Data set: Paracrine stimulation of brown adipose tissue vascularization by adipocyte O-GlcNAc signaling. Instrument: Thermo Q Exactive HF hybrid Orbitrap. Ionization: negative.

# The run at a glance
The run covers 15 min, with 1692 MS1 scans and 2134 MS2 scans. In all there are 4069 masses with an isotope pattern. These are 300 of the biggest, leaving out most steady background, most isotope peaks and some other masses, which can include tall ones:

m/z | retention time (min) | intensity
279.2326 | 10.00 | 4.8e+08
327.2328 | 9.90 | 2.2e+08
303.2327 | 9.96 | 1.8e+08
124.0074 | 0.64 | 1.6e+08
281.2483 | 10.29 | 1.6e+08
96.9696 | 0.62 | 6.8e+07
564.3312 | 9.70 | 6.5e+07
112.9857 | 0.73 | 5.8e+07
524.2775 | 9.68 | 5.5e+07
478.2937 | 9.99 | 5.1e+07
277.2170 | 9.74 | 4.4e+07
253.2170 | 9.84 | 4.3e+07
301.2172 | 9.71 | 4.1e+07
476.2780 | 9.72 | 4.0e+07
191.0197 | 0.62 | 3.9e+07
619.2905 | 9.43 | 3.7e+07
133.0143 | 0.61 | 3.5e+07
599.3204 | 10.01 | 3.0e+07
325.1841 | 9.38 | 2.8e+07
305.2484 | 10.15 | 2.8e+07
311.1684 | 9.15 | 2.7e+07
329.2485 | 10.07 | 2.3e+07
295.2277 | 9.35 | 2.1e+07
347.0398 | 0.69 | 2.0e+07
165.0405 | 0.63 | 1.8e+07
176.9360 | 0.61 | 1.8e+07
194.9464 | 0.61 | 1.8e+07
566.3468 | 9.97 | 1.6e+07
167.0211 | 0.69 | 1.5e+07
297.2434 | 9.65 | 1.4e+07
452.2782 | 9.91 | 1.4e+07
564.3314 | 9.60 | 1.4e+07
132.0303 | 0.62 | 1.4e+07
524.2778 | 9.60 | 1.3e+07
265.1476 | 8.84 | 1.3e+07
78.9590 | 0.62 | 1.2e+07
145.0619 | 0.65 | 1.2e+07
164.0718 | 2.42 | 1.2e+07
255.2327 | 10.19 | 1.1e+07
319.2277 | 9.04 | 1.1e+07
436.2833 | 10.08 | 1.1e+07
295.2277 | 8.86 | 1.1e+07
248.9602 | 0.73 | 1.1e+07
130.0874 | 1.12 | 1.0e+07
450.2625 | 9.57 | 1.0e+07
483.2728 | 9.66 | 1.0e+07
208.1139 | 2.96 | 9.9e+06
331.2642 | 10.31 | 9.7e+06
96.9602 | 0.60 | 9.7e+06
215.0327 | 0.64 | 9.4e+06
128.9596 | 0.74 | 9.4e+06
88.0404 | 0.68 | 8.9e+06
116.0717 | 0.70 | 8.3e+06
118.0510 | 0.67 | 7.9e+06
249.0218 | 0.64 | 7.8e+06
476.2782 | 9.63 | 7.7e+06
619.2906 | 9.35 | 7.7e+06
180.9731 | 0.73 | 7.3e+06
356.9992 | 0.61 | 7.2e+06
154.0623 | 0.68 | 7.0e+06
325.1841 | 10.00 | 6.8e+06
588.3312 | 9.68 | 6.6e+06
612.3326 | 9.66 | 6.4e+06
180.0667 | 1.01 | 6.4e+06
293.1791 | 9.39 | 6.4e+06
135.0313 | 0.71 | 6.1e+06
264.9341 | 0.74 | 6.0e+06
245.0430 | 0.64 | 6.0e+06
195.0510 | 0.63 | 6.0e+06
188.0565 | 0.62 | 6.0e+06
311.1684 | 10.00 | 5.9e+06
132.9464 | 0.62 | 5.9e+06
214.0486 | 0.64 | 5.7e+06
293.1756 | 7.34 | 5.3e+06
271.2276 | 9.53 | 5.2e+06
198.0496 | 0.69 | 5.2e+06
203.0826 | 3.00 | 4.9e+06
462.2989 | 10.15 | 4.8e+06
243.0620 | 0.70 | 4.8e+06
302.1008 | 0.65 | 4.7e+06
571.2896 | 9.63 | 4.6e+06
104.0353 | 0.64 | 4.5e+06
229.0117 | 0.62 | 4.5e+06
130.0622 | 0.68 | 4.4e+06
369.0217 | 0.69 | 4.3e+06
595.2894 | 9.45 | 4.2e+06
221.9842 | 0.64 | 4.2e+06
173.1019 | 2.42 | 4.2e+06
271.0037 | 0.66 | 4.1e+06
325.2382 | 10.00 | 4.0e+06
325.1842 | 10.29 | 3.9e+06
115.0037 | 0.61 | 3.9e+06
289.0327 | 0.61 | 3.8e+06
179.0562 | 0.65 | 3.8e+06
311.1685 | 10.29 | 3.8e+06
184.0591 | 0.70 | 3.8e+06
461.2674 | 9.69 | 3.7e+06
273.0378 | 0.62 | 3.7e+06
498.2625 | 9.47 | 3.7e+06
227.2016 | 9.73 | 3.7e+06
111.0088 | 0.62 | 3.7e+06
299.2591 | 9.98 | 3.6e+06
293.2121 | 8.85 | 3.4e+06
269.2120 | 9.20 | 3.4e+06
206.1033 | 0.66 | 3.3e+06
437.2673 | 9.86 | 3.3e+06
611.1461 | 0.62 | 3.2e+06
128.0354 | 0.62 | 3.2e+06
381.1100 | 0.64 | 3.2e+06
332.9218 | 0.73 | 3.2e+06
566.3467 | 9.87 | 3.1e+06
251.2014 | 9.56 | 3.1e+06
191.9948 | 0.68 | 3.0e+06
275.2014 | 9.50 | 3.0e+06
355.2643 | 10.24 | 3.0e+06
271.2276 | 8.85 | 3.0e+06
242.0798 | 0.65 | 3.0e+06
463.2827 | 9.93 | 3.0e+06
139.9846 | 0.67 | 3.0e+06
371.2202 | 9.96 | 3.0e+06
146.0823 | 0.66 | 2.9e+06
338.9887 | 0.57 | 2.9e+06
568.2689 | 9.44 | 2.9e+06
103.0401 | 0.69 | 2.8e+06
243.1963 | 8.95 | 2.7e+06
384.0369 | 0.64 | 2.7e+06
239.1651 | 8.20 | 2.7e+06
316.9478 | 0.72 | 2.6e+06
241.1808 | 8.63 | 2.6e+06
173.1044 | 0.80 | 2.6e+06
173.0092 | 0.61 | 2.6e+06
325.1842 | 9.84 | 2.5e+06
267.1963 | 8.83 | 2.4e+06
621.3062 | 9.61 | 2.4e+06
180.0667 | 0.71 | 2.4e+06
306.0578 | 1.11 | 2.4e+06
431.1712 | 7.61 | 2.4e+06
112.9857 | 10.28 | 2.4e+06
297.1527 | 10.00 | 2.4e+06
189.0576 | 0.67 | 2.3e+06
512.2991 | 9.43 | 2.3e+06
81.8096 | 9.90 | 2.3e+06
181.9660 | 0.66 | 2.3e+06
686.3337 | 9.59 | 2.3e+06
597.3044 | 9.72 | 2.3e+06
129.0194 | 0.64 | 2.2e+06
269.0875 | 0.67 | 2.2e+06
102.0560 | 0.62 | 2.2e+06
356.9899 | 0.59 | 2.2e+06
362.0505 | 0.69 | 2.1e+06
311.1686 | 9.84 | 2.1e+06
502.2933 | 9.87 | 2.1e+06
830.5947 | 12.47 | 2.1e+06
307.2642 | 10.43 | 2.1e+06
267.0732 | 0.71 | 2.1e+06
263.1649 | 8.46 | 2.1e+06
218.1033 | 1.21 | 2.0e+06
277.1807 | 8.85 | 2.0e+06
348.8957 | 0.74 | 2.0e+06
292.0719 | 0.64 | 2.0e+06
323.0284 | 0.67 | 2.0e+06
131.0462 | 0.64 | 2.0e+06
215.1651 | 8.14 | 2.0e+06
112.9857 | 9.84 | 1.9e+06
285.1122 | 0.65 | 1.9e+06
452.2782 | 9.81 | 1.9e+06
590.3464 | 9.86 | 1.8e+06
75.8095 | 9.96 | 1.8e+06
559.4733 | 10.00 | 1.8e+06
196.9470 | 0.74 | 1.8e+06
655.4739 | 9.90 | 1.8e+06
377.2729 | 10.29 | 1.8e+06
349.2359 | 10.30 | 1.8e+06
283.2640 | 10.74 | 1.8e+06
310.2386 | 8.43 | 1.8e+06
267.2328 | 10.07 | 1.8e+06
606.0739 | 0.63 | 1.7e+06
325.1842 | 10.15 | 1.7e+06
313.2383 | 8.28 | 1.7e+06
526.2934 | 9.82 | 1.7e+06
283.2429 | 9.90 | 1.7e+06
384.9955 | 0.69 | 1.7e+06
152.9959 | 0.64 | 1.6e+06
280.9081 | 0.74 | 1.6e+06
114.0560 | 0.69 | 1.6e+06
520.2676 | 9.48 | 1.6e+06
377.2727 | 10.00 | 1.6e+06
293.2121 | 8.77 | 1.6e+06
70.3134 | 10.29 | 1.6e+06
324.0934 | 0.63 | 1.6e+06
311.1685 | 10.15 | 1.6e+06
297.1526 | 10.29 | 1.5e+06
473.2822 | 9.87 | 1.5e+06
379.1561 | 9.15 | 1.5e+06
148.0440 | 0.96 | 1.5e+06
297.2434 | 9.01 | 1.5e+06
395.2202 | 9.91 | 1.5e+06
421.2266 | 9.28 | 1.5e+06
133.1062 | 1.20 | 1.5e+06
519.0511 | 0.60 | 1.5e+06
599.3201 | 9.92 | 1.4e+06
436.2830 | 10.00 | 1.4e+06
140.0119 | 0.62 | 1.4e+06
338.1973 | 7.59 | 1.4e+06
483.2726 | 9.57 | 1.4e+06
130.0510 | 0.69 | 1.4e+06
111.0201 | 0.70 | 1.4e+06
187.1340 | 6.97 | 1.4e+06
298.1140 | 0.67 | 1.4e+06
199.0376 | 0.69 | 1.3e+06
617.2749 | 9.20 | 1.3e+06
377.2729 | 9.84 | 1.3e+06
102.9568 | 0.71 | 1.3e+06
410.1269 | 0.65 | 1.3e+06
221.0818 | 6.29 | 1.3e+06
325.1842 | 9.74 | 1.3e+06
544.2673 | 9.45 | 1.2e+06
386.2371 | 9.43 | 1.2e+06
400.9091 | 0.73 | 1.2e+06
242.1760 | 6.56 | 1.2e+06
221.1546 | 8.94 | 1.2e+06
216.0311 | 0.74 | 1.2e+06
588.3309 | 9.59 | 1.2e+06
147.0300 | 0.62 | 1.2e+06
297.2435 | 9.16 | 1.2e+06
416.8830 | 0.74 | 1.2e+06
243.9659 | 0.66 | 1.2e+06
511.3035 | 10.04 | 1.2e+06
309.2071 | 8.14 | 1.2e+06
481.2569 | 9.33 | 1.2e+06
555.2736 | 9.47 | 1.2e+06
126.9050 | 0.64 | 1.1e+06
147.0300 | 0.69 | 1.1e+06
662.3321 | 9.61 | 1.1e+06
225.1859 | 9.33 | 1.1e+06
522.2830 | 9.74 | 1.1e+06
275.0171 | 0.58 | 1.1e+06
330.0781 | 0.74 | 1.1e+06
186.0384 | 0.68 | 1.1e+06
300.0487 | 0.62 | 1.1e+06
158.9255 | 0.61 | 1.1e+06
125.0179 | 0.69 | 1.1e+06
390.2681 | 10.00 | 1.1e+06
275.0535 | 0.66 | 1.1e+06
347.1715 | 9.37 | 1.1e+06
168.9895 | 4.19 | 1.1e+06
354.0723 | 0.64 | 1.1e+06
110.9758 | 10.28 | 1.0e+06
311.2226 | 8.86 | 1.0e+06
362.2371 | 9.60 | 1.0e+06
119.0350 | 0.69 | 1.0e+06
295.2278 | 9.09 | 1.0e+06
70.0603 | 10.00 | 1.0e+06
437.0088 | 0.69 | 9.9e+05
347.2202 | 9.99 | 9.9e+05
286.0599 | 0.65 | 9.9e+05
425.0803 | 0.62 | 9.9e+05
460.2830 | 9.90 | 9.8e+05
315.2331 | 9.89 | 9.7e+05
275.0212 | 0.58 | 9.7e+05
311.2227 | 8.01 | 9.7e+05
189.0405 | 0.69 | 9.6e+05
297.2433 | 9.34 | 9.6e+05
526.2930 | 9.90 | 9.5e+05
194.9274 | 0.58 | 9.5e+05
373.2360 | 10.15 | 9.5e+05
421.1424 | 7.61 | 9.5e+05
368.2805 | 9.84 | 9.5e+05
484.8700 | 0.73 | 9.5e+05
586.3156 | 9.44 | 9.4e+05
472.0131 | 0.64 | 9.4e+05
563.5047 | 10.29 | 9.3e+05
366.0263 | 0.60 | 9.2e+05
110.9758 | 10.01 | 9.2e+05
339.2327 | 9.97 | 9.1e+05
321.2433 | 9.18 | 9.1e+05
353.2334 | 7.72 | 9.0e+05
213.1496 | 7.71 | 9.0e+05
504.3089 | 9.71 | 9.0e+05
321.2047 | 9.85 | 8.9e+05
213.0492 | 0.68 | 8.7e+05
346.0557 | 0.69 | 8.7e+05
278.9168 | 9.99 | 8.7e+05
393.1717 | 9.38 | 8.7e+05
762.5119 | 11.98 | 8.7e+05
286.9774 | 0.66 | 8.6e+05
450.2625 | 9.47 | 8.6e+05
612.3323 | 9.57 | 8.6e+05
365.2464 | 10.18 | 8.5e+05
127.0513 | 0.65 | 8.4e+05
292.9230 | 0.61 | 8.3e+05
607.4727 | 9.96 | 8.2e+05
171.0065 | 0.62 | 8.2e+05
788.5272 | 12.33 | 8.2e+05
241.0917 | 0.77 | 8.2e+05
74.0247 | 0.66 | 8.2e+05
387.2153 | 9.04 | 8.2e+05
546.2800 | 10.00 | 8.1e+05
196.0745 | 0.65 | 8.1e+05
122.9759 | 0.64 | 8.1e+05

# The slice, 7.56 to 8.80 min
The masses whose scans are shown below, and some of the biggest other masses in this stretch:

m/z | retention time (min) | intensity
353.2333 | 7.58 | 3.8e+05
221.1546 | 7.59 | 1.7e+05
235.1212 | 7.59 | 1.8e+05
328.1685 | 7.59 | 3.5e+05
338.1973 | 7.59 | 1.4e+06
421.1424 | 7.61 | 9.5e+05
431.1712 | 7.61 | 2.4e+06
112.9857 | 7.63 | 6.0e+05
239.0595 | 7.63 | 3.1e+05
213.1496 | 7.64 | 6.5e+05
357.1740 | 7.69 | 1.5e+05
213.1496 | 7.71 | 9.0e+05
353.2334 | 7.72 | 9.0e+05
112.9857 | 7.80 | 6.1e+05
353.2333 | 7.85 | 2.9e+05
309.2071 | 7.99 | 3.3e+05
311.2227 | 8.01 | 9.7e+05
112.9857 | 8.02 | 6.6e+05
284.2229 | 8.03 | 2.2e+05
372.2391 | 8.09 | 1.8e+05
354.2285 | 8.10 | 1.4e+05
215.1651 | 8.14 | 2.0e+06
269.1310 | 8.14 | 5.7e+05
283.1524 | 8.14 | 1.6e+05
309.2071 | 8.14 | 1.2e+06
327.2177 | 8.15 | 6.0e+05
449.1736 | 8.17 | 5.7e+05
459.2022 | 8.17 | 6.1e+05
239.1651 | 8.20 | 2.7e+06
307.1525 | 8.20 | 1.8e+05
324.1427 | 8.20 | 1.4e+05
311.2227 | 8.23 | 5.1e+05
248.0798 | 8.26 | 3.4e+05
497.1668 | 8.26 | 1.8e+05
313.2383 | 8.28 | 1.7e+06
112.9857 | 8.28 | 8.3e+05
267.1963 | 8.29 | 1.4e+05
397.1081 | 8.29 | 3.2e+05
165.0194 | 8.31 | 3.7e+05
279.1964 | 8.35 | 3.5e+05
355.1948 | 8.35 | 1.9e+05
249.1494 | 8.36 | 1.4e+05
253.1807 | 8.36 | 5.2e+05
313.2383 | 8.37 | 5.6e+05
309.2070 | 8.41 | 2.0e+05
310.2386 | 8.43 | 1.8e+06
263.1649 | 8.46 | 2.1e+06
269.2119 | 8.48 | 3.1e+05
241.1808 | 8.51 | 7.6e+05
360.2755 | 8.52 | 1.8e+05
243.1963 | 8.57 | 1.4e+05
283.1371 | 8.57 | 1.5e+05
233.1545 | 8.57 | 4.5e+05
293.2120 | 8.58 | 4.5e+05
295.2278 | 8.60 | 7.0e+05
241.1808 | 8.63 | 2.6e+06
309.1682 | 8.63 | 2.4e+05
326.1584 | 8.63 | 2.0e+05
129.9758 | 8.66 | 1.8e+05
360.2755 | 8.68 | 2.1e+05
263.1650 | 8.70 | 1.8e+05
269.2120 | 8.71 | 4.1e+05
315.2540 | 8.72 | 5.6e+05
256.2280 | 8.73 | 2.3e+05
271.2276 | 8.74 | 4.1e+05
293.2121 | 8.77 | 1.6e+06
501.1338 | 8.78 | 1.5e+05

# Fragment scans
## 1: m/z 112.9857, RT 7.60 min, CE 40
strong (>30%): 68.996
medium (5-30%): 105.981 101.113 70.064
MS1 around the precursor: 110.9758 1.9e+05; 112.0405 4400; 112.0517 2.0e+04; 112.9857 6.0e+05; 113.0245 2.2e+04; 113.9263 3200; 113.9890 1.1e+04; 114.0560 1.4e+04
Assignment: Ion C2F3O2-, likely [M-H]- of C2HF3O2; structure open. Class: Carboxylic acids and derivatives.
Candidates for C2HF3O2 [M-H]-, with the chance of each: Trifluoroacetic acid, O=C(O)C(F)(F)F: 0.49; 2,2-difluoro-2-hydroxyacetyl fluoride, O=C(F)C(O)(F)F: 0.11; difluoromethyl carbonofluoridate, O=C(F)OC(F)F: 0.04; not listed: 0.36

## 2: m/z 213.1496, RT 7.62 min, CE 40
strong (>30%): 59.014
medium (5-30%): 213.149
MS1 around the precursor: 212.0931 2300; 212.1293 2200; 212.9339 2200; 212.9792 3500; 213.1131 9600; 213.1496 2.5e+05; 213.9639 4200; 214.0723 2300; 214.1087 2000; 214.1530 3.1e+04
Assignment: Ion formula C12H21O3-; adduct and structure open.

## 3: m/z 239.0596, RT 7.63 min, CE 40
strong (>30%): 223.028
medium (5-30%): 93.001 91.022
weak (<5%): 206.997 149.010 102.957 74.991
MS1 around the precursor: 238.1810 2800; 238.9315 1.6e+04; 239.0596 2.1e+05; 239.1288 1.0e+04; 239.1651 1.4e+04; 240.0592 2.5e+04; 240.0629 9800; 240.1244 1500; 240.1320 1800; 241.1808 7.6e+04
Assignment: Assigned product ions: 223.028 C7H11O6S-, 91.022 C3H7OS-. Ion C8H15O6S-; neutral C8H16O6S, RDBE 1; structure open.

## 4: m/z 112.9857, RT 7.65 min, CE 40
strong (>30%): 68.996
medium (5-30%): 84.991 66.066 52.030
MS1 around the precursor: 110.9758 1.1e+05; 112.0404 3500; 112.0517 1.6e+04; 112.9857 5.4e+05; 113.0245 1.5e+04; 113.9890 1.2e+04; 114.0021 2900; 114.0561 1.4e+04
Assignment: Fragment formulas: 84.991 CF3O-, 68.996 CF3-. Ion C2F3O2-, likely [M-H]- of C2HF3O2; structure open. Class: Carboxylic acids and derivatives.
Candidates for C2HF3O2 [M-H]-, with the chance of each: Trifluoroacetic acid, O=C(O)C(F)(F)F: 0.39; 2,2-difluoro-2-hydroxyacetyl fluoride, O=C(F)C(O)(F)F: 0.20; not listed: 0.41

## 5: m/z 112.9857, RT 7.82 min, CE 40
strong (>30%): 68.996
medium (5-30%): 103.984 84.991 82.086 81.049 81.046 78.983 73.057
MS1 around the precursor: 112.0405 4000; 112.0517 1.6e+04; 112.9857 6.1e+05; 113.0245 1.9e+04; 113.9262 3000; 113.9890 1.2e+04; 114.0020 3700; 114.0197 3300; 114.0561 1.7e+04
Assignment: Peaks explained: 84.991 CF3O-, 68.996 CF3-. Ion C2F3O2-, likely [M-H]- of C2HF3O2; structure open. Class: Carboxylic acids and derivatives.
Candidates for C2HF3O2 [M-H]-, with the chance of each: Trifluoroacetic acid, O=C(O)C(F)(F)F: 0.46; 2,2-difluoro-2-hydroxyacetyl fluoride, O=C(F)C(O)(F)F: 0.21; not listed: 0.33

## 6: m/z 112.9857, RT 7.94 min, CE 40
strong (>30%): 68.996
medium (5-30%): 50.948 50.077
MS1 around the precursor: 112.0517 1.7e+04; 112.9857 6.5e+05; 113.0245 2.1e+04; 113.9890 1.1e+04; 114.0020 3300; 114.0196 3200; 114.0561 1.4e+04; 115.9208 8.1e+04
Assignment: Ion C2F3O2-, likely [M-H]- of C2HF3O2; structure open. Class: Carboxylic acids and derivatives.
Candidates for C2HF3O2 [M-H]-, with the chance of each: Trifluoroacetic acid, O=C(O)C(F)(F)F: 0.48; 2,2-difluoro-2-hydroxyacetyl fluoride, O=C(F)C(O)(F)F: 0.11; difluoromethyl carbonofluoridate, O=C(F)OC(F)F: 0.04; not listed: 0.37

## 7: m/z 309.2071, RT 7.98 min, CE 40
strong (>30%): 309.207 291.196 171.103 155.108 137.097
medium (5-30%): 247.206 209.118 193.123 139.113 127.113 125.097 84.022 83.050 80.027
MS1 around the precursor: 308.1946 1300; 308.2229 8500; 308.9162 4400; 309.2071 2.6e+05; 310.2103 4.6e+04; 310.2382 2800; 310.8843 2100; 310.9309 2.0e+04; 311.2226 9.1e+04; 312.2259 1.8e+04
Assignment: Ion formula C18H29O4-; adduct and structure open.

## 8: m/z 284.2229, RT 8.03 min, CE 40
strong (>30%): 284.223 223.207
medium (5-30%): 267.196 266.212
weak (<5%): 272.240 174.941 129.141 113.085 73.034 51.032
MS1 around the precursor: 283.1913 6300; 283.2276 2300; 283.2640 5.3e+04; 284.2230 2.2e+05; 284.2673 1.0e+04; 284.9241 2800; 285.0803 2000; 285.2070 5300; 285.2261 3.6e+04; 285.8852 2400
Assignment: Ion C16H30NO3-, likely [M-H]- of C16H31NO3; structure open.
Candidates for C16H31NO3 [M-H]-, with the chance of each: 16-amino-16-oxohexadecanoic acid, NC(=O)CCCCCCCCCCCCCCC(=O)O (in silico): 0.16; not listed: 0.84

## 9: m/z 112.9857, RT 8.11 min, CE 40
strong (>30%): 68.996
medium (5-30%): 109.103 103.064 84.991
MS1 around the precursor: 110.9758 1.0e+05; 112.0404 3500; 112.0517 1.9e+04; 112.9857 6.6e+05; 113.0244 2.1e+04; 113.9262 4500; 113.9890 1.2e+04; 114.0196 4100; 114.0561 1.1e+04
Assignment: Ion C2F3O2-, likely [M-H]- of C2HF3O2; structure open.
Candidates for C2HF3O2 [M-H]-, with the chance of each: Trifluoroacetic acid, O=C(O)C(F)(F)F: 0.39; 2,2-difluoro-2-hydroxyacetyl fluoride, O=C(F)C(O)(F)F: 0.19; not listed: 0.42

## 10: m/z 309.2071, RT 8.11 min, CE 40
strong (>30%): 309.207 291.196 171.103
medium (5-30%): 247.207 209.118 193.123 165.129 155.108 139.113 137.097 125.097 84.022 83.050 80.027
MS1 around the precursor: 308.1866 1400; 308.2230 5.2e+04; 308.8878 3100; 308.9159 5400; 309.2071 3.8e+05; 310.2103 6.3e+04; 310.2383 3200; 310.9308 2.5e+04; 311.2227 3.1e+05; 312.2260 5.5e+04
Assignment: Fragments: 291.196 C18H27O3-, 171.103 C9H15O3-, 155.108 C9H15O2-. Ion formula C18H29O4-; adduct and structure open.

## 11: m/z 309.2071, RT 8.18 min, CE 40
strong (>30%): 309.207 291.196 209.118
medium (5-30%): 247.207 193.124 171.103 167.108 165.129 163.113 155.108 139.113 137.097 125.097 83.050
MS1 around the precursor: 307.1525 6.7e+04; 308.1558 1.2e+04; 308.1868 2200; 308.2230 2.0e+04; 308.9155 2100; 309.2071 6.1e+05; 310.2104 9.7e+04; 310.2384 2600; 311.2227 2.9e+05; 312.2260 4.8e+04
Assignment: Assigned product ions: 291.196 C18H27O3-, 209.118 C12H17O3-. Ion formula C18H29O4-; adduct and structure open.

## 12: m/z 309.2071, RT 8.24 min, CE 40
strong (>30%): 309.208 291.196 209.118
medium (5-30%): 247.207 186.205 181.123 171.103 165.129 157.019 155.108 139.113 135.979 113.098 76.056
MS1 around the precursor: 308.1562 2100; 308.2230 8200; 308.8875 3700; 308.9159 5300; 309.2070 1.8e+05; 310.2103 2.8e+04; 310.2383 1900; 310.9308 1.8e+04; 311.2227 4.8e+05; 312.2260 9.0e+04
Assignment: Fragments: 291.196 C18H27O3-, 247.207 C17H27O-, 209.118 C12H17O3-. Ion formula C18H29O4-; adduct and structure open.

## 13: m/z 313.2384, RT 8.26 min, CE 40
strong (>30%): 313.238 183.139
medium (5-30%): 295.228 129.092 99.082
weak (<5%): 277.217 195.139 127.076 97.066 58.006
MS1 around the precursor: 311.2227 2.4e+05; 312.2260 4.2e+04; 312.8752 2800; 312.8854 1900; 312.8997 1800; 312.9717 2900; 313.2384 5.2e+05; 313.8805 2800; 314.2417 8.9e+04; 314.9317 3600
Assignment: [M-H]- of FA 18:1;O2, C18H34O4; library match, given at the level the spectrum supports.

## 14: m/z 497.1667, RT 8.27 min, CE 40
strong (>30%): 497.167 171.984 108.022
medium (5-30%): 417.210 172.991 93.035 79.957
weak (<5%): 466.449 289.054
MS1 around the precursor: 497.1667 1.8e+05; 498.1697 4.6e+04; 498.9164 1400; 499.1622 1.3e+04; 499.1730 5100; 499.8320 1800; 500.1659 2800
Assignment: Peaks explained: 417.210 C24H33O4S-, 289.054 C15H13O4S-, 172.991 C6H5O4S-, 93.035 C6H5O-. Ion C24H33O7S2-, likely [M-H]- of C24H34O7S2; structure open. Class: Benzene and substituted derivatives.
Candidates for C24H34O7S2 [M-H]-, with the chance of each: 4-dodecyl-2-(4-sulfophenoxy)benzenesulfonic acid, CCCCCCCCCCCCc1ccc(S(=O)(=O)O)c(Oc2ccc(S(=O)(=O)O)cc2)c1: 0.22; 2-dodecyl-4-(4-sulfophenoxy)benzenesulfonic acid, CCCCCCCCCCCCc1cc(Oc2ccc(S(=O)(=O)O)cc2)ccc1S(=O)(=O)O: 0.07; 2-dodecyl-6-(4-sulfophenoxy)benzenesulfonic acid, CCCCCCCCCCCCc1cccc(Oc2ccc(S(=O)(=O)O)cc2)c1S(=O)(=O)O: 0.07; 2-dodecyl-3-(2-sulfophenoxy)benzenesulfonic acid, CCCCCCCCCCCCc1c(Oc2ccccc2S(=O)(=O)O)cccc1S(=O)(=O)O: 0.05; 5-dodecyl-2-(4-sulfophenoxy)benzenesulfonic acid, CCCCCCCCCCCCc1ccc(Oc2ccc(S(=O)(=O)O)cc2)c(S(=O)(=O)O)c1: 0.04; not listed: 0.55

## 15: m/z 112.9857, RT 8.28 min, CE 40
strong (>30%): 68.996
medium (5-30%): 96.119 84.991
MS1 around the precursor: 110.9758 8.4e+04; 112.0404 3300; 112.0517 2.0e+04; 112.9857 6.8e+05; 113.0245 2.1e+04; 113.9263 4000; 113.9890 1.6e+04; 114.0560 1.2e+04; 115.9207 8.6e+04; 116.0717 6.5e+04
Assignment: Fragments: 84.991 CF3O-, 68.996 CF3-. Ion C2F3O2-, likely [M-H]- of C2HF3O2; structure open. Class: Carboxylic acids and derivatives.
Candidates for C2HF3O2 [M-H]-, with the chance of each: Trifluoroacetic acid, O=C(O)C(F)(F)F: 0.39; 2,2-difluoro-2-hydroxyacetyl fluoride, O=C(F)C(O)(F)F: 0.18; difluoromethyl carbonofluoridate, O=C(F)OC(F)F: 0.03; not listed: 0.40

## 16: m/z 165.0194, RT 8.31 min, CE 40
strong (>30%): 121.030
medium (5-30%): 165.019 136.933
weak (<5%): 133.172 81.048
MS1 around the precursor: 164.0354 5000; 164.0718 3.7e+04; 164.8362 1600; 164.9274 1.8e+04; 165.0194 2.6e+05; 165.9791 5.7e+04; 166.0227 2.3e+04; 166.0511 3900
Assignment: Ion C8H5O4-, likely [M-H]- of C8H6O4; structure open.
Candidates for C8H6O4 [M-H]-, with the chance of each: Terephthalic acid, O=C(O)c1ccc(C(=O)O)cc1: 0.32; not listed: 0.68

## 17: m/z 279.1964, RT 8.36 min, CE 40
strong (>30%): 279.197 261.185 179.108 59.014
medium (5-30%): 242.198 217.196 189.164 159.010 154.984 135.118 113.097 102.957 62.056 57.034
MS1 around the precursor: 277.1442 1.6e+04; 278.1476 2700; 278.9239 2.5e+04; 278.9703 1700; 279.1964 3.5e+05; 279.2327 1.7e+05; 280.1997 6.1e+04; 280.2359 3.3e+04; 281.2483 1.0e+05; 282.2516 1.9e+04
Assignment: Fragments: 261.185 C17H25O2-, 179.108 C11H15O2-. C17H28O3, [M-H]-: FA 17:3;O or an isomer (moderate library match). The places of the oxygens and of any double bond are not determined.

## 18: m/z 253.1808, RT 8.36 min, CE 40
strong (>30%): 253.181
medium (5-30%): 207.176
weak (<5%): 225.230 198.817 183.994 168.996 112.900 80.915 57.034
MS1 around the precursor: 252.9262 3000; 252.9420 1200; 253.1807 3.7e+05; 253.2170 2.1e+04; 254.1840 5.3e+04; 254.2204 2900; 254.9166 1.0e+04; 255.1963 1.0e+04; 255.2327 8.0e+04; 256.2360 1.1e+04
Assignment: Assigned ions: 207.176 C14H23O-, 57.034 C3H5O-. Ion formula C15H25O3-; adduct and structure open.

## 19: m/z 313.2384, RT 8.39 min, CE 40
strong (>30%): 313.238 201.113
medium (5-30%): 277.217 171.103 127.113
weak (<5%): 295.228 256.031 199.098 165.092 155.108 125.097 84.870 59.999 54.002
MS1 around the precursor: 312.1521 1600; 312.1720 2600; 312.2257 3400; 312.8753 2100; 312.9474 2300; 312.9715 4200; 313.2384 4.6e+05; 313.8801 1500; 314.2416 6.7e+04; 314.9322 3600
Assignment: Peaks explained: 201.113 C10H17O4-, 127.113 C8H15O-. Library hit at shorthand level: FA 18:1;O2 | C18H34O4 | [M-H]-. The places of the oxygens and of any double bond are not determined.

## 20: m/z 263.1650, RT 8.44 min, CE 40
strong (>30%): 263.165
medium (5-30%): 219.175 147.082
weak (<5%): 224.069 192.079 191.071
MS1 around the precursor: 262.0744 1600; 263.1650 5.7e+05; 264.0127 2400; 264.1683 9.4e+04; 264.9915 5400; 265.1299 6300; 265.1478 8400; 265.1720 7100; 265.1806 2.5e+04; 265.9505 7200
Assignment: Ion C16H23O3-, likely [M-H]- of C16H24O3; structure open. Class: Benzene and substituted derivatives.
Candidates for C16H24O3 [M-H]-, with the chance of each: Cc1cc(C(C)(C)CC(C)(C)C)cc(C(=O)O)c1O: 0.13; not listed: 0.87

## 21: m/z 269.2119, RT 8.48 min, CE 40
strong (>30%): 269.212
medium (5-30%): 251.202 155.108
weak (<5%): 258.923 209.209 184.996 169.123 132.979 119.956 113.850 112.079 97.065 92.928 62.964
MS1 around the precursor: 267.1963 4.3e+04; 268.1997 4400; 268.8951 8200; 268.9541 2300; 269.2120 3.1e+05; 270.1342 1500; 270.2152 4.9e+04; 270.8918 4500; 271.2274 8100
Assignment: Assigned ions: 251.202 C16H27O2-, 169.123 C10H17O2-, 155.108 C9H15O2-, 97.065 C6H9O-. Ion formula C16H29O3-; adduct and structure open.

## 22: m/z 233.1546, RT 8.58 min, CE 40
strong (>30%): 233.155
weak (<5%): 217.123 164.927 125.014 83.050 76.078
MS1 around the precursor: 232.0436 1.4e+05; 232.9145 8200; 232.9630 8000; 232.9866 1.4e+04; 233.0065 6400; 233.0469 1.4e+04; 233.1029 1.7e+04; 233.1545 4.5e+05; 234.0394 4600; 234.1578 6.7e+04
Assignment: Ion formula C15H21O2-; adduct and structure open.

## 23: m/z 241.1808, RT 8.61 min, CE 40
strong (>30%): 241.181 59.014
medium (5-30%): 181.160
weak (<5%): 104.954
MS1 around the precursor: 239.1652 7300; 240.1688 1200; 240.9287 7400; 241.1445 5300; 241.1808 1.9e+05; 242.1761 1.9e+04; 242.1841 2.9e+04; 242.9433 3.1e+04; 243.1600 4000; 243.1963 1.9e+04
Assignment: Assigned ions: 181.160 C12H21O-, 59.014 C2H3O2-. Ion formula C14H25O3-; adduct and structure open.

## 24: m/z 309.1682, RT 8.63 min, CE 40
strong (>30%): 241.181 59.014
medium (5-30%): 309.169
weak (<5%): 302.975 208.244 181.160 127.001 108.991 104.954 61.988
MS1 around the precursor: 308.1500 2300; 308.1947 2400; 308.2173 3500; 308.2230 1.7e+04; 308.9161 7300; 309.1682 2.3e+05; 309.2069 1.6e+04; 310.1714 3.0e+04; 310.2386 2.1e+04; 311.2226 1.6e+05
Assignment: Ion formula C15H26NaO5-; adduct and structure open. Another ion of the same compound would help confirm this.

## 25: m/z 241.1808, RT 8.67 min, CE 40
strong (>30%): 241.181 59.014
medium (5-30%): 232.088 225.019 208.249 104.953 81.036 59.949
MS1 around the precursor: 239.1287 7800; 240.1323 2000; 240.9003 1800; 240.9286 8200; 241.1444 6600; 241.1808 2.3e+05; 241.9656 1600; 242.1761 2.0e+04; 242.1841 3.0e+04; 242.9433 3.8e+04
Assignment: Ion C14H25O3-, likely [M-H]- of C14H26O3; structure open. This scan alone may not settle the call.

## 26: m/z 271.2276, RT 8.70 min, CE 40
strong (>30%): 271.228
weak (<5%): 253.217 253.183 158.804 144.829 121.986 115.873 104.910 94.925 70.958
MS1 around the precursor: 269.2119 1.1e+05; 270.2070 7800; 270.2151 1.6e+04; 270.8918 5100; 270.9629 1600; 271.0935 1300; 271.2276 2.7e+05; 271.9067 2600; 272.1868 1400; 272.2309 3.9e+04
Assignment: Precursor loses H2O to 253.217. Tentative composition C16H31O3-.

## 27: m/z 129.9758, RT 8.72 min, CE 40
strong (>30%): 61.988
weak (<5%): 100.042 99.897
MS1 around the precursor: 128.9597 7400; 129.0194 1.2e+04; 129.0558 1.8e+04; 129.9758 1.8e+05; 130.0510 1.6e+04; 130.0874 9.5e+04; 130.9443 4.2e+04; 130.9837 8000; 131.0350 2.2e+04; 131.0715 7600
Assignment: Likely inorganic or metal-containing ion. This scan alone may not settle the call.

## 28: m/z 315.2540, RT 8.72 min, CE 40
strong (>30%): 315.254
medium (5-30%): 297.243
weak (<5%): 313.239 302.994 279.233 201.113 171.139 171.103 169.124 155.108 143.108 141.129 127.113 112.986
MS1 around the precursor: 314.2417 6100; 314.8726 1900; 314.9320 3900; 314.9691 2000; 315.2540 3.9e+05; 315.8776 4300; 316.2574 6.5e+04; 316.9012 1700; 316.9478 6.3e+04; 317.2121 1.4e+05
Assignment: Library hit: 9,10-Dihydroxystearic acid; C18H36O4; [M-H]-; CCCCCCCCC(O)C(O)CCCCCCCC(=O)O. Chain, branch and double-bond positions are not determined.

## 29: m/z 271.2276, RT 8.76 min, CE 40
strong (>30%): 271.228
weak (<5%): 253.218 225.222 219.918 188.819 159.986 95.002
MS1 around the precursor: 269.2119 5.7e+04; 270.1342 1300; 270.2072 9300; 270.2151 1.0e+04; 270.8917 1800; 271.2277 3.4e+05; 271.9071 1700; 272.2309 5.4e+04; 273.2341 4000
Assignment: Precursor loses H2O to 253.218, CH2O2 to 225.222. Ion formula C16H31O3-; adduct and structure open.

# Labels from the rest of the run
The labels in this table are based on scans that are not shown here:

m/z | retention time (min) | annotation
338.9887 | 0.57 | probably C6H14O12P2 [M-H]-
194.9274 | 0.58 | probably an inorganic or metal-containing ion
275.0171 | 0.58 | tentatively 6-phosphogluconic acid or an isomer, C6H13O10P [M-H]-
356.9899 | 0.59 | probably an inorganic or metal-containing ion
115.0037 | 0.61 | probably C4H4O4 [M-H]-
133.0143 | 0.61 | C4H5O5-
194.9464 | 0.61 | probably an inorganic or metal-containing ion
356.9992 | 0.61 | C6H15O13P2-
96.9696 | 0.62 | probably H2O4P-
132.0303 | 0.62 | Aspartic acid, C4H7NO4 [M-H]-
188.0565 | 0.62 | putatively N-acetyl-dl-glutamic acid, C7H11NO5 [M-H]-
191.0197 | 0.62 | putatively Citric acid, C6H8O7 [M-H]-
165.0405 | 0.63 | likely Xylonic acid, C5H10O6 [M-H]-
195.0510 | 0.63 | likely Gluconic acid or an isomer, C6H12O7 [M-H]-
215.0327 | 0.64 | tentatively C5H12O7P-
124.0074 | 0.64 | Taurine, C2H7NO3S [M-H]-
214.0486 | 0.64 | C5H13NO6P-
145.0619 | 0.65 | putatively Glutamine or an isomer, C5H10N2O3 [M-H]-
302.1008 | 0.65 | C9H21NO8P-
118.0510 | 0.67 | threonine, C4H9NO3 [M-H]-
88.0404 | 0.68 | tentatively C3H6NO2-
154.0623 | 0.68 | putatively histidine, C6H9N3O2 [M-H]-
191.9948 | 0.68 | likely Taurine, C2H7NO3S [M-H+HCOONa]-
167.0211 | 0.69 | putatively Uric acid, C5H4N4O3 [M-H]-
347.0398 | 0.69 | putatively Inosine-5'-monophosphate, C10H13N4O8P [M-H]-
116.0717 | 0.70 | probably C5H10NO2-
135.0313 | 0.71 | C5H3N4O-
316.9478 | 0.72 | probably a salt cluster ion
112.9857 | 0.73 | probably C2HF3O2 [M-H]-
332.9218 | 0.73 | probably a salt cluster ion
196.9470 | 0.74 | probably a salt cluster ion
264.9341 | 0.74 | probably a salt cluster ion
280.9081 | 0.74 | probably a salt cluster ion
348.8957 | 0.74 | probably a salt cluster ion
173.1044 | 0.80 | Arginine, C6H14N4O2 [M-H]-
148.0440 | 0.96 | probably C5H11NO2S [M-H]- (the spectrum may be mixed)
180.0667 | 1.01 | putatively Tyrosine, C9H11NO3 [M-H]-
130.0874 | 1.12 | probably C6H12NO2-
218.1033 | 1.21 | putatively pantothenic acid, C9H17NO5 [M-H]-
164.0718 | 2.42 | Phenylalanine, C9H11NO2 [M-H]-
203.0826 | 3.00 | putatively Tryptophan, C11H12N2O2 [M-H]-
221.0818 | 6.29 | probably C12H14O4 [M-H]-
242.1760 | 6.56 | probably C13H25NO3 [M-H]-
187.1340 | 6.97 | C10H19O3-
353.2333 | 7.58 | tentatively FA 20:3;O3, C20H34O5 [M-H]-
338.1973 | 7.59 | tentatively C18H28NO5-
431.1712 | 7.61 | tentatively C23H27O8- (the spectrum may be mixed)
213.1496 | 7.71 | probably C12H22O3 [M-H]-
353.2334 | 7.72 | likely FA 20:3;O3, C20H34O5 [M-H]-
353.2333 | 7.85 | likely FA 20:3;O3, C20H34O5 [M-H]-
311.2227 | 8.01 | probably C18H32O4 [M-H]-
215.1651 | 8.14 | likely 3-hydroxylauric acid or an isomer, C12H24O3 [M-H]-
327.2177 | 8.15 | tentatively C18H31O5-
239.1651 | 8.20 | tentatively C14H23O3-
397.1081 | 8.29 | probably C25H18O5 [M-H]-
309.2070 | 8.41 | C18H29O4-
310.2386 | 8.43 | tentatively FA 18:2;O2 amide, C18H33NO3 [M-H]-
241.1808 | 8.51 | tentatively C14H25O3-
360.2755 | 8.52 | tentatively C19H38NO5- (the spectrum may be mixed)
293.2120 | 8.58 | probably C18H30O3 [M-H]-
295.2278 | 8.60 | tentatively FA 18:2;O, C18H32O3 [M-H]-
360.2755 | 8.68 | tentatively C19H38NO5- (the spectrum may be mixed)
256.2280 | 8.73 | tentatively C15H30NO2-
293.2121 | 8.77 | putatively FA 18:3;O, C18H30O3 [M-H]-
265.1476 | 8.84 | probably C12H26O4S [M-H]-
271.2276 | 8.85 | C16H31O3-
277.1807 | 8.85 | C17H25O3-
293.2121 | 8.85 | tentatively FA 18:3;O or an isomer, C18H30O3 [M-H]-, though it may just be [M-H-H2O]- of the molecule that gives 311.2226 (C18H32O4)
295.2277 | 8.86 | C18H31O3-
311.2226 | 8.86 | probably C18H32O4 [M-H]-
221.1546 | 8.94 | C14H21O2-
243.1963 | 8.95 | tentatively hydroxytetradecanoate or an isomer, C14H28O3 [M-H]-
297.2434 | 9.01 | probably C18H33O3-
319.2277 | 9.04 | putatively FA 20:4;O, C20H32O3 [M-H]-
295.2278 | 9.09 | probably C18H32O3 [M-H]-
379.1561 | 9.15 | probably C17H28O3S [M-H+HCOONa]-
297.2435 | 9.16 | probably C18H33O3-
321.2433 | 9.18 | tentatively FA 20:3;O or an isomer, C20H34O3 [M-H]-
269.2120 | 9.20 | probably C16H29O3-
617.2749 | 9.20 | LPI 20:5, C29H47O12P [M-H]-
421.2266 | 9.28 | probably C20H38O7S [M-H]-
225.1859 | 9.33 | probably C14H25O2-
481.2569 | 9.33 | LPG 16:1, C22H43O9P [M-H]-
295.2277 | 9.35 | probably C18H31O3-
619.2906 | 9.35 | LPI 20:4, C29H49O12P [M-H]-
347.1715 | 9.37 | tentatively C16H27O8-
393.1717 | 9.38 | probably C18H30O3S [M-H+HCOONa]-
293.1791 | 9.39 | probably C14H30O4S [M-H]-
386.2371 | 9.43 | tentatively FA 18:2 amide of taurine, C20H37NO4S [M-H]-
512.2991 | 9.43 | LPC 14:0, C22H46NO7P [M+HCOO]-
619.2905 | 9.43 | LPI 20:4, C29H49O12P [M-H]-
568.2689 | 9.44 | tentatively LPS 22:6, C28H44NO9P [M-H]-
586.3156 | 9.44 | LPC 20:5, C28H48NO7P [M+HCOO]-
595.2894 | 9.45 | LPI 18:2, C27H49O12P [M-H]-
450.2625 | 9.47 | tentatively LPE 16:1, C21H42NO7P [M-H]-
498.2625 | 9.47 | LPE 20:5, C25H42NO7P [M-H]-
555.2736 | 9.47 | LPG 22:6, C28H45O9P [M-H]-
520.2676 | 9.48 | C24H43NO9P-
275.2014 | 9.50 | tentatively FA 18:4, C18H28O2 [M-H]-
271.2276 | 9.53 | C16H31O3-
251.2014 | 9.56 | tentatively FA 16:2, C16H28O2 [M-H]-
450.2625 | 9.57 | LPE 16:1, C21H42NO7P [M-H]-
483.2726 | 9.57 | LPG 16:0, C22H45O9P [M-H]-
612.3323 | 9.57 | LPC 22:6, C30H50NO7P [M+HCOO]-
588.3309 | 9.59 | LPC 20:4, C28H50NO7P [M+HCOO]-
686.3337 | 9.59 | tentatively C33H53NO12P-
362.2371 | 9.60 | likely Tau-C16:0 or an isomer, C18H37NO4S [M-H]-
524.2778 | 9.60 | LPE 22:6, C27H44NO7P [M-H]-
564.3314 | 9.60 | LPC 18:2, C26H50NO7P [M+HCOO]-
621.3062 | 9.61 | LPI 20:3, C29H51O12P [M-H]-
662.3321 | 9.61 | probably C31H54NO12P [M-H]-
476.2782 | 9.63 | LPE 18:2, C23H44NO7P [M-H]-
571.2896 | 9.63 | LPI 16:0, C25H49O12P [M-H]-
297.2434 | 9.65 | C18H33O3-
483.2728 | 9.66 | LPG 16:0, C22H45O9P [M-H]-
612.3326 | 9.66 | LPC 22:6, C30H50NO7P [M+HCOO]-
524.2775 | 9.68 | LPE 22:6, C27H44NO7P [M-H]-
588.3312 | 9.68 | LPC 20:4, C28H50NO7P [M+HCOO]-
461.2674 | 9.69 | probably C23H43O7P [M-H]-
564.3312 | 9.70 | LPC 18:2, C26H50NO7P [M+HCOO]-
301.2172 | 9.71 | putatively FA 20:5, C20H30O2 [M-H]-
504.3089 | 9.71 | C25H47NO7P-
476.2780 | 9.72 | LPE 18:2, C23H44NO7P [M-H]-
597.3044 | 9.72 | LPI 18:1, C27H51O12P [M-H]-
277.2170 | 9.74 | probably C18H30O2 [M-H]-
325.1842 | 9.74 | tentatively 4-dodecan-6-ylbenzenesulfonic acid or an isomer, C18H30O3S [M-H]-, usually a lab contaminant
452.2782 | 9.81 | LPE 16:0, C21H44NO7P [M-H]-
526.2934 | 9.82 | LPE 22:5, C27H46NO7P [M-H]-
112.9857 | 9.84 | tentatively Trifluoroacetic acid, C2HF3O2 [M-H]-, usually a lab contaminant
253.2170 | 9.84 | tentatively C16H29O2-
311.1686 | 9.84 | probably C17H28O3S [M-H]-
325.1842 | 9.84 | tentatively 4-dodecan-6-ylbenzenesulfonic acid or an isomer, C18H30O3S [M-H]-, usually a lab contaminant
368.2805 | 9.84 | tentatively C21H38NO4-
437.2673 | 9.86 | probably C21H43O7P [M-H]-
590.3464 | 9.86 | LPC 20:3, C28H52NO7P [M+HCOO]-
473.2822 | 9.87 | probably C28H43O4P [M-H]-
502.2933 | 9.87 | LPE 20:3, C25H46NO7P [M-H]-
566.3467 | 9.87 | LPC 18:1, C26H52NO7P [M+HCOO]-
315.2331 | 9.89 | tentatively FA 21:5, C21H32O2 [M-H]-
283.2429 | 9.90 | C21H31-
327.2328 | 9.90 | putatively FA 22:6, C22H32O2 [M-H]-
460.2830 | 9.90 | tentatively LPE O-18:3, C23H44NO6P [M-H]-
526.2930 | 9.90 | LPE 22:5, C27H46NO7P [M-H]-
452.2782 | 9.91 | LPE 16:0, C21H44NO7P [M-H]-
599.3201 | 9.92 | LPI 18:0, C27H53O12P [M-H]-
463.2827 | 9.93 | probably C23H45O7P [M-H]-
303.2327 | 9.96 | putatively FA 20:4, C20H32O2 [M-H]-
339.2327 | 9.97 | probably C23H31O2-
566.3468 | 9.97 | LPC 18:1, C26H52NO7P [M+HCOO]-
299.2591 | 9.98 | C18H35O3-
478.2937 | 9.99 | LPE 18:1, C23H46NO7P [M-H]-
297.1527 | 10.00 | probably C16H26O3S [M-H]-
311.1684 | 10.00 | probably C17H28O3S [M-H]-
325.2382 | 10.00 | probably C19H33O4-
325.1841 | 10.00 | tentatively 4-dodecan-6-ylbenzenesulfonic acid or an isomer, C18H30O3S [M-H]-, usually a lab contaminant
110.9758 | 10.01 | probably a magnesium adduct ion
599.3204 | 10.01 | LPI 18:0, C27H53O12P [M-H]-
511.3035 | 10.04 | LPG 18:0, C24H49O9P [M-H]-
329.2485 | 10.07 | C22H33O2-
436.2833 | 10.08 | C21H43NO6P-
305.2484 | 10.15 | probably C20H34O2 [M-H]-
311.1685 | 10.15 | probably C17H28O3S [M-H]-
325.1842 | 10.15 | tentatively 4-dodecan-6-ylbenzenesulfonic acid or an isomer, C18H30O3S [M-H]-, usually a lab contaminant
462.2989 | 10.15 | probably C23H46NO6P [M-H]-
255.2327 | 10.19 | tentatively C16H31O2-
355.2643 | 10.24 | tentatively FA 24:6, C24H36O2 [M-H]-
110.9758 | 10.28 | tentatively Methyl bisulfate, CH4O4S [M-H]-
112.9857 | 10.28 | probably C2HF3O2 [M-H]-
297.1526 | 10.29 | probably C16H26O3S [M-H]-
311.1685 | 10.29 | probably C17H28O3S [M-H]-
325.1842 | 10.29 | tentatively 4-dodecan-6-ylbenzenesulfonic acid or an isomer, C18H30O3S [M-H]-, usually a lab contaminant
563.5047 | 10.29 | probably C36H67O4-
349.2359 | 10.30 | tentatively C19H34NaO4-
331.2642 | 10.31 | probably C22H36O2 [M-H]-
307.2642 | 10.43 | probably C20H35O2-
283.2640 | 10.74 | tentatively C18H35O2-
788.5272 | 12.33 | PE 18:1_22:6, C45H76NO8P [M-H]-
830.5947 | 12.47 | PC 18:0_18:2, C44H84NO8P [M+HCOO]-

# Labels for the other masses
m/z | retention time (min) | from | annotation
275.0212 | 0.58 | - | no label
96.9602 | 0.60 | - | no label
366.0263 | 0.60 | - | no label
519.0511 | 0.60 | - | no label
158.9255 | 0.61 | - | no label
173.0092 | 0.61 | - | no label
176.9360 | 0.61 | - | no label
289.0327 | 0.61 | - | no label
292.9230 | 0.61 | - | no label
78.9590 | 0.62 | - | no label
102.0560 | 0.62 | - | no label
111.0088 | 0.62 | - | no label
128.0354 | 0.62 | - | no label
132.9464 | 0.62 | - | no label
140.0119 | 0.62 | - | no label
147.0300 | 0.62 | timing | probably [M-H-H2O]- of the molecule that gives 165.0405 (likely Xylonic acid)
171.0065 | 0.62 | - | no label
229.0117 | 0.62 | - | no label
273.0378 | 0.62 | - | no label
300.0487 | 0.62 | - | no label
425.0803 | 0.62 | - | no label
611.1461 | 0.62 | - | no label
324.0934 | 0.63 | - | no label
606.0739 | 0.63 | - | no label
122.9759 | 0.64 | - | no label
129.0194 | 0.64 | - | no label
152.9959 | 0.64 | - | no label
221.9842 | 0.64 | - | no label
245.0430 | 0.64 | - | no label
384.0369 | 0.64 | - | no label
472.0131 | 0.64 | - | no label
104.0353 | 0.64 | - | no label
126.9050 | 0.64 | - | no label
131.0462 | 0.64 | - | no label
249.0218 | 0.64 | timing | probably [2M-H]- of the molecule that gives 124.0074 (Taurine)
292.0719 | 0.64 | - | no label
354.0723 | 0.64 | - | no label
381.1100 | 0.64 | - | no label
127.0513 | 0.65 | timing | probably [M-H-H2O]- of the molecule that gives 145.0619 (putatively Glutamine or an isomer)
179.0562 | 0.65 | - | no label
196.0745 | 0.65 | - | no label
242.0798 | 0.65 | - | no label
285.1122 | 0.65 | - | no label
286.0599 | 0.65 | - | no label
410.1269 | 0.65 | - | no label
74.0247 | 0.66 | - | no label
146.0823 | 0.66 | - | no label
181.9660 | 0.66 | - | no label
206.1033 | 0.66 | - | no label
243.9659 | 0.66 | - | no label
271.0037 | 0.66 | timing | probably [2M+Na-2H]- of the molecule that gives 124.0074 (Taurine)
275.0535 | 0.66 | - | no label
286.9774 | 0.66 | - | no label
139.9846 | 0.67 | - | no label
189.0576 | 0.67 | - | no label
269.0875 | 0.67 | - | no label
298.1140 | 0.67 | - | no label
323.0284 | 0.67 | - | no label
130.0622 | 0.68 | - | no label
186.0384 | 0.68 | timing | probably [M-H+HCOONa]- of the molecule that gives 118.0510 (threonine)
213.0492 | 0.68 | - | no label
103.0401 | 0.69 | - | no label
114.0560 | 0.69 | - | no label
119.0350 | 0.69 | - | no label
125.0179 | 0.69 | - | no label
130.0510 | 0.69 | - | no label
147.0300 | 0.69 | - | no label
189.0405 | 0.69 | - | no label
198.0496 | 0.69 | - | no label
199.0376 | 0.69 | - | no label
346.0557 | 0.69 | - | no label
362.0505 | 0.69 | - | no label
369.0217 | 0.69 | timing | probably [M+Na-2H]- of the molecule that gives 347.0398 (putatively Inosine-5'-monophosphate)
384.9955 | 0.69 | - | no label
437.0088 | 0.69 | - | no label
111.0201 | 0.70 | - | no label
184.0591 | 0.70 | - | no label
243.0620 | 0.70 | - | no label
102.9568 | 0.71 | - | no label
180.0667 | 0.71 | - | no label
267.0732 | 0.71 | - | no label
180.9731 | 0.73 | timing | probably [M-H+HCOONa]- of the molecule that gives 112.9857 (C2HF3O2)
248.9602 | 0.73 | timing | probably [2M+Na-2H]- of the molecule that gives 112.9857 (C2HF3O2)
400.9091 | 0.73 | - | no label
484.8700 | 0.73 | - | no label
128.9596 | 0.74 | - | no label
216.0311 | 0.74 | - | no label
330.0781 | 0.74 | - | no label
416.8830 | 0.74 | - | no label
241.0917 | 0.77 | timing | probably [M-H+HCOONa]- of the molecule that gives 173.1044 (Arginine)
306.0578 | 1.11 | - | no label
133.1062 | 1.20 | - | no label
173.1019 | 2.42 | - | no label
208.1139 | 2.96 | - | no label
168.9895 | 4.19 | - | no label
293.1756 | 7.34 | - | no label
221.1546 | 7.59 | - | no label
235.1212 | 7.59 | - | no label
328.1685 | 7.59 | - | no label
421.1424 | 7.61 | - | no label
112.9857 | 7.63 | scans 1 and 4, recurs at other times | probably C2HF3O2 [M-H]- (perhaps background, or a peak's tail)
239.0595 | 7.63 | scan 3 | C8H15O6S-
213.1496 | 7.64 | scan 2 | C12H21O3-
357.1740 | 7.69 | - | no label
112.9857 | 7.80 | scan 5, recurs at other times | probably C2HF3O2 [M-H]- (perhaps background, or a peak's tail)
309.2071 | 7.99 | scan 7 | C18H29O4-
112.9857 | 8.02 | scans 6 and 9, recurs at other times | probably C2HF3O2 [M-H]- (perhaps background, or a peak's tail)
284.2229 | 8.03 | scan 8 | probably C16H31NO3 [M-H]-
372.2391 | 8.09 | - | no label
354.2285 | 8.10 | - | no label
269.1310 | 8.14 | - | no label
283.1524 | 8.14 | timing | probably [M-H+HCOONa]- of the molecule that gives 215.1651 (likely 3-hydroxylauric acid or an isomer)
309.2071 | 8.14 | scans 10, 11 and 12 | C18H29O4-
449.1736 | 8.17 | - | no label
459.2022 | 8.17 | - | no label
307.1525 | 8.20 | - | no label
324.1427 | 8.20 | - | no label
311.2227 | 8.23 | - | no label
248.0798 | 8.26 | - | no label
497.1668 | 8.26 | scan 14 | probably C24H34O7S2 [M-H]-
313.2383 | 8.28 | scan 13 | putatively FA 18:1;O2, C18H34O4 [M-H]-
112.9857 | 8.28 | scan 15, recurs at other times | probably C2HF3O2 [M-H]- (perhaps background, or a peak's tail)
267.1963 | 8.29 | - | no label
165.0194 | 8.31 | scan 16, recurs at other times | probably C8H6O4 [M-H]- (perhaps background, or a peak's tail)
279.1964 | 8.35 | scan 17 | tentatively FA 17:3;O or an isomer, C17H28O3 [M-H]-
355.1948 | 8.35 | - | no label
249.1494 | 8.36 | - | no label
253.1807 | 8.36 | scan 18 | C15H25O3-
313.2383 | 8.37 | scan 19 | putatively FA 18:1;O2, C18H34O4 [M-H]-
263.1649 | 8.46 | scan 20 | probably C16H24O3 [M-H]-
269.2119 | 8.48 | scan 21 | C16H29O3-
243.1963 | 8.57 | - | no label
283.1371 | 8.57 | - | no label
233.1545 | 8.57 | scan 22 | C15H21O2-
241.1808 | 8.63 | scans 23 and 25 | probably C14H26O3 [M-H]-
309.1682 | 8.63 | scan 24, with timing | probably [M-H+HCOONa]- of the molecule that gives 241.1808 (C14H26O3)
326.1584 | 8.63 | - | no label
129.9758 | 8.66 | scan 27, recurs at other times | probably an inorganic or metal-containing ion (perhaps background, or a peak's tail)
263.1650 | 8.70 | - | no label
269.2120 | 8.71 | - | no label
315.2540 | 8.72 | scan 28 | putatively 9,10-Dihydroxystearic acid or an isomer, C18H36O4 [M-H]-
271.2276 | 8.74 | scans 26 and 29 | tentatively C16H31O3-
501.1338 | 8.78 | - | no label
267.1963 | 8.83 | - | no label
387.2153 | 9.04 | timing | probably [M-H+HCOONa]- of the molecule that gives 319.2277 (putatively FA 20:4;O)
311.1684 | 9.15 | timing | probably [M-H]- of the molecule that gives 379.1561 (C17H28O3S)
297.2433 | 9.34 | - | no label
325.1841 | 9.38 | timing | probably [M-H]- of the molecule that gives 393.1717 (C18H30O3S)
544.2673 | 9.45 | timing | probably [M+HCOO]- of the molecule that gives 498.2625 (LPE 20:5)
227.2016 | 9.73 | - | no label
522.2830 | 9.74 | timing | probably [M+HCOO]- of the molecule that gives 476.2780 (LPE 18:2)
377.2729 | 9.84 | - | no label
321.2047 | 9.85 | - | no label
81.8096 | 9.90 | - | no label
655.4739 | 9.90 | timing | probably [2M-H]- of the molecule that gives 327.2328 (putatively FA 22:6)
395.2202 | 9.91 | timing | probably [M-H+HCOONa]- of the molecule that gives 327.2328 (putatively FA 22:6)
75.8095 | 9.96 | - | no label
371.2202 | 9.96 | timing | probably [M-H+HCOONa]- of the molecule that gives 303.2327 (putatively FA 20:4)
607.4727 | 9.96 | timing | probably [2M-H]- of the molecule that gives 303.2327 (putatively FA 20:4)
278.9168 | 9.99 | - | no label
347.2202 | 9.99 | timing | probably [M-H+HCOONa]- of the molecule that gives 325.2382 (C18H32O2)
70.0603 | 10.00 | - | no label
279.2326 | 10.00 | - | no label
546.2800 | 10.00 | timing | probably [M-H+HCOONa]- of the molecule that gives 478.2937 (LPE 18:1)
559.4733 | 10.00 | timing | probably [2M-H]- of the molecule that gives 325.2382 (C18H32O2)
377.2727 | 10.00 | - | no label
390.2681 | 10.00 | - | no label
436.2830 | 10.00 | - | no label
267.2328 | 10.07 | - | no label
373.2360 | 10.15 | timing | probably [M-H+HCOONa]- of the molecule that gives 305.2484 (C20H34O2)
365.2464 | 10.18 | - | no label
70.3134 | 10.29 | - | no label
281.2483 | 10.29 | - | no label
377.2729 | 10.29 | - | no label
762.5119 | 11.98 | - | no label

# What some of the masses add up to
- At 0.63 min, 2 masses probably come from one molecule, likely Xylonic acid (C5H10O6): 165.0405 [M-H]- and 147.0300 [M-H-H2O]-.
- At 0.64 min, 3 masses probably come from one molecule, Taurine (C2H7NO3S): 124.0074 [M-H]-, 249.0218 [2M-H]- and 271.0037 [2M+Na-2H]-.
- At 0.65 min, 2 masses probably come from one molecule, putatively Glutamine or an isomer (C5H10N2O3): 145.0619 [M-H]- and 127.0513 [M-H-H2O]-.
- At 0.67 min, 2 masses probably come from one molecule, threonine (C4H9NO3): 118.0510 [M-H]- and 186.0384 [M-H+HCOONa]-.
- At 0.69 min, 2 masses probably come from one molecule, putatively Inosine-5'-monophosphate (C10H13N4O8P): 347.0398 [M-H]- and 369.0217 [M+Na-2H]-.
- At 0.73 min, 3 masses probably come from one molecule, C2HF3O2: 112.9857 [M-H]-, 180.9731 [M-H+HCOONa]- and 248.9602 [2M+Na-2H]-.
- At 0.80 min, 2 masses probably come from one molecule, Arginine (C6H14N4O2): 173.1044 [M-H]- and 241.0917 [M-H+HCOONa]-.
- At 8.14 min, 2 masses probably come from one molecule, likely 3-hydroxylauric acid or an isomer (C12H24O3): 215.1651 [M-H]- and 283.1524 [M-H+HCOONa]-.
- At 8.63 min, 2 masses probably come from one molecule, C14H26O3: 241.1808 [M-H]- and 309.1682 [M-H+HCOONa]-.
- At 9.04 min, 2 masses probably come from one molecule, putatively FA 20:4;O (C20H32O3): 319.2277 [M-H]- and 387.2153 [M-H+HCOONa]-.
- At 9.15 min, 2 masses probably come from one molecule, C17H28O3S: 379.1561 [M-H+HCOONa]- and 311.1684 [M-H]-.
- At 9.38 min, 2 masses probably come from one molecule, C18H30O3S: 393.1717 [M-H+HCOONa]- and 325.1841 [M-H]-.
- At 9.47 min, 2 masses probably come from one molecule, LPE 20:5 (C25H42NO7P): 498.2625 [M-H]- and 544.2673 [M+HCOO]-.
- At 9.72 min, 2 masses probably come from one molecule, LPE 18:2 (C23H44NO7P): 476.2780 [M-H]- and 522.2830 [M+HCOO]-.
- At 9.90 min, 3 masses probably come from one molecule, putatively FA 22:6 (C22H32O2): 327.2328 [M-H]-, 395.2202 [M-H+HCOONa]- and 655.4739 [2M-H]-.
- At 9.96 min, 3 masses probably come from one molecule, putatively FA 20:4 (C20H32O2): 303.2327 [M-H]-, 371.2202 [M-H+HCOONa]- and 607.4727 [2M-H]-.
- At 9.99 min, 2 masses probably come from one molecule, LPE 18:1 (C23H46NO7P): 478.2937 [M-H]- and 546.2800 [M-H+HCOONa]-.
- At 10.00 min, 3 masses probably come from one molecule, C18H32O2: 325.2382 [M+HCOO]-, 347.2202 [M-H+HCOONa]- and 559.4733 [2M-H]-.
- At 10.15 min, 2 masses probably come from one molecule, C20H34O2: 305.2484 [M-H]- and 373.2360 [M-H+HCOONa]-.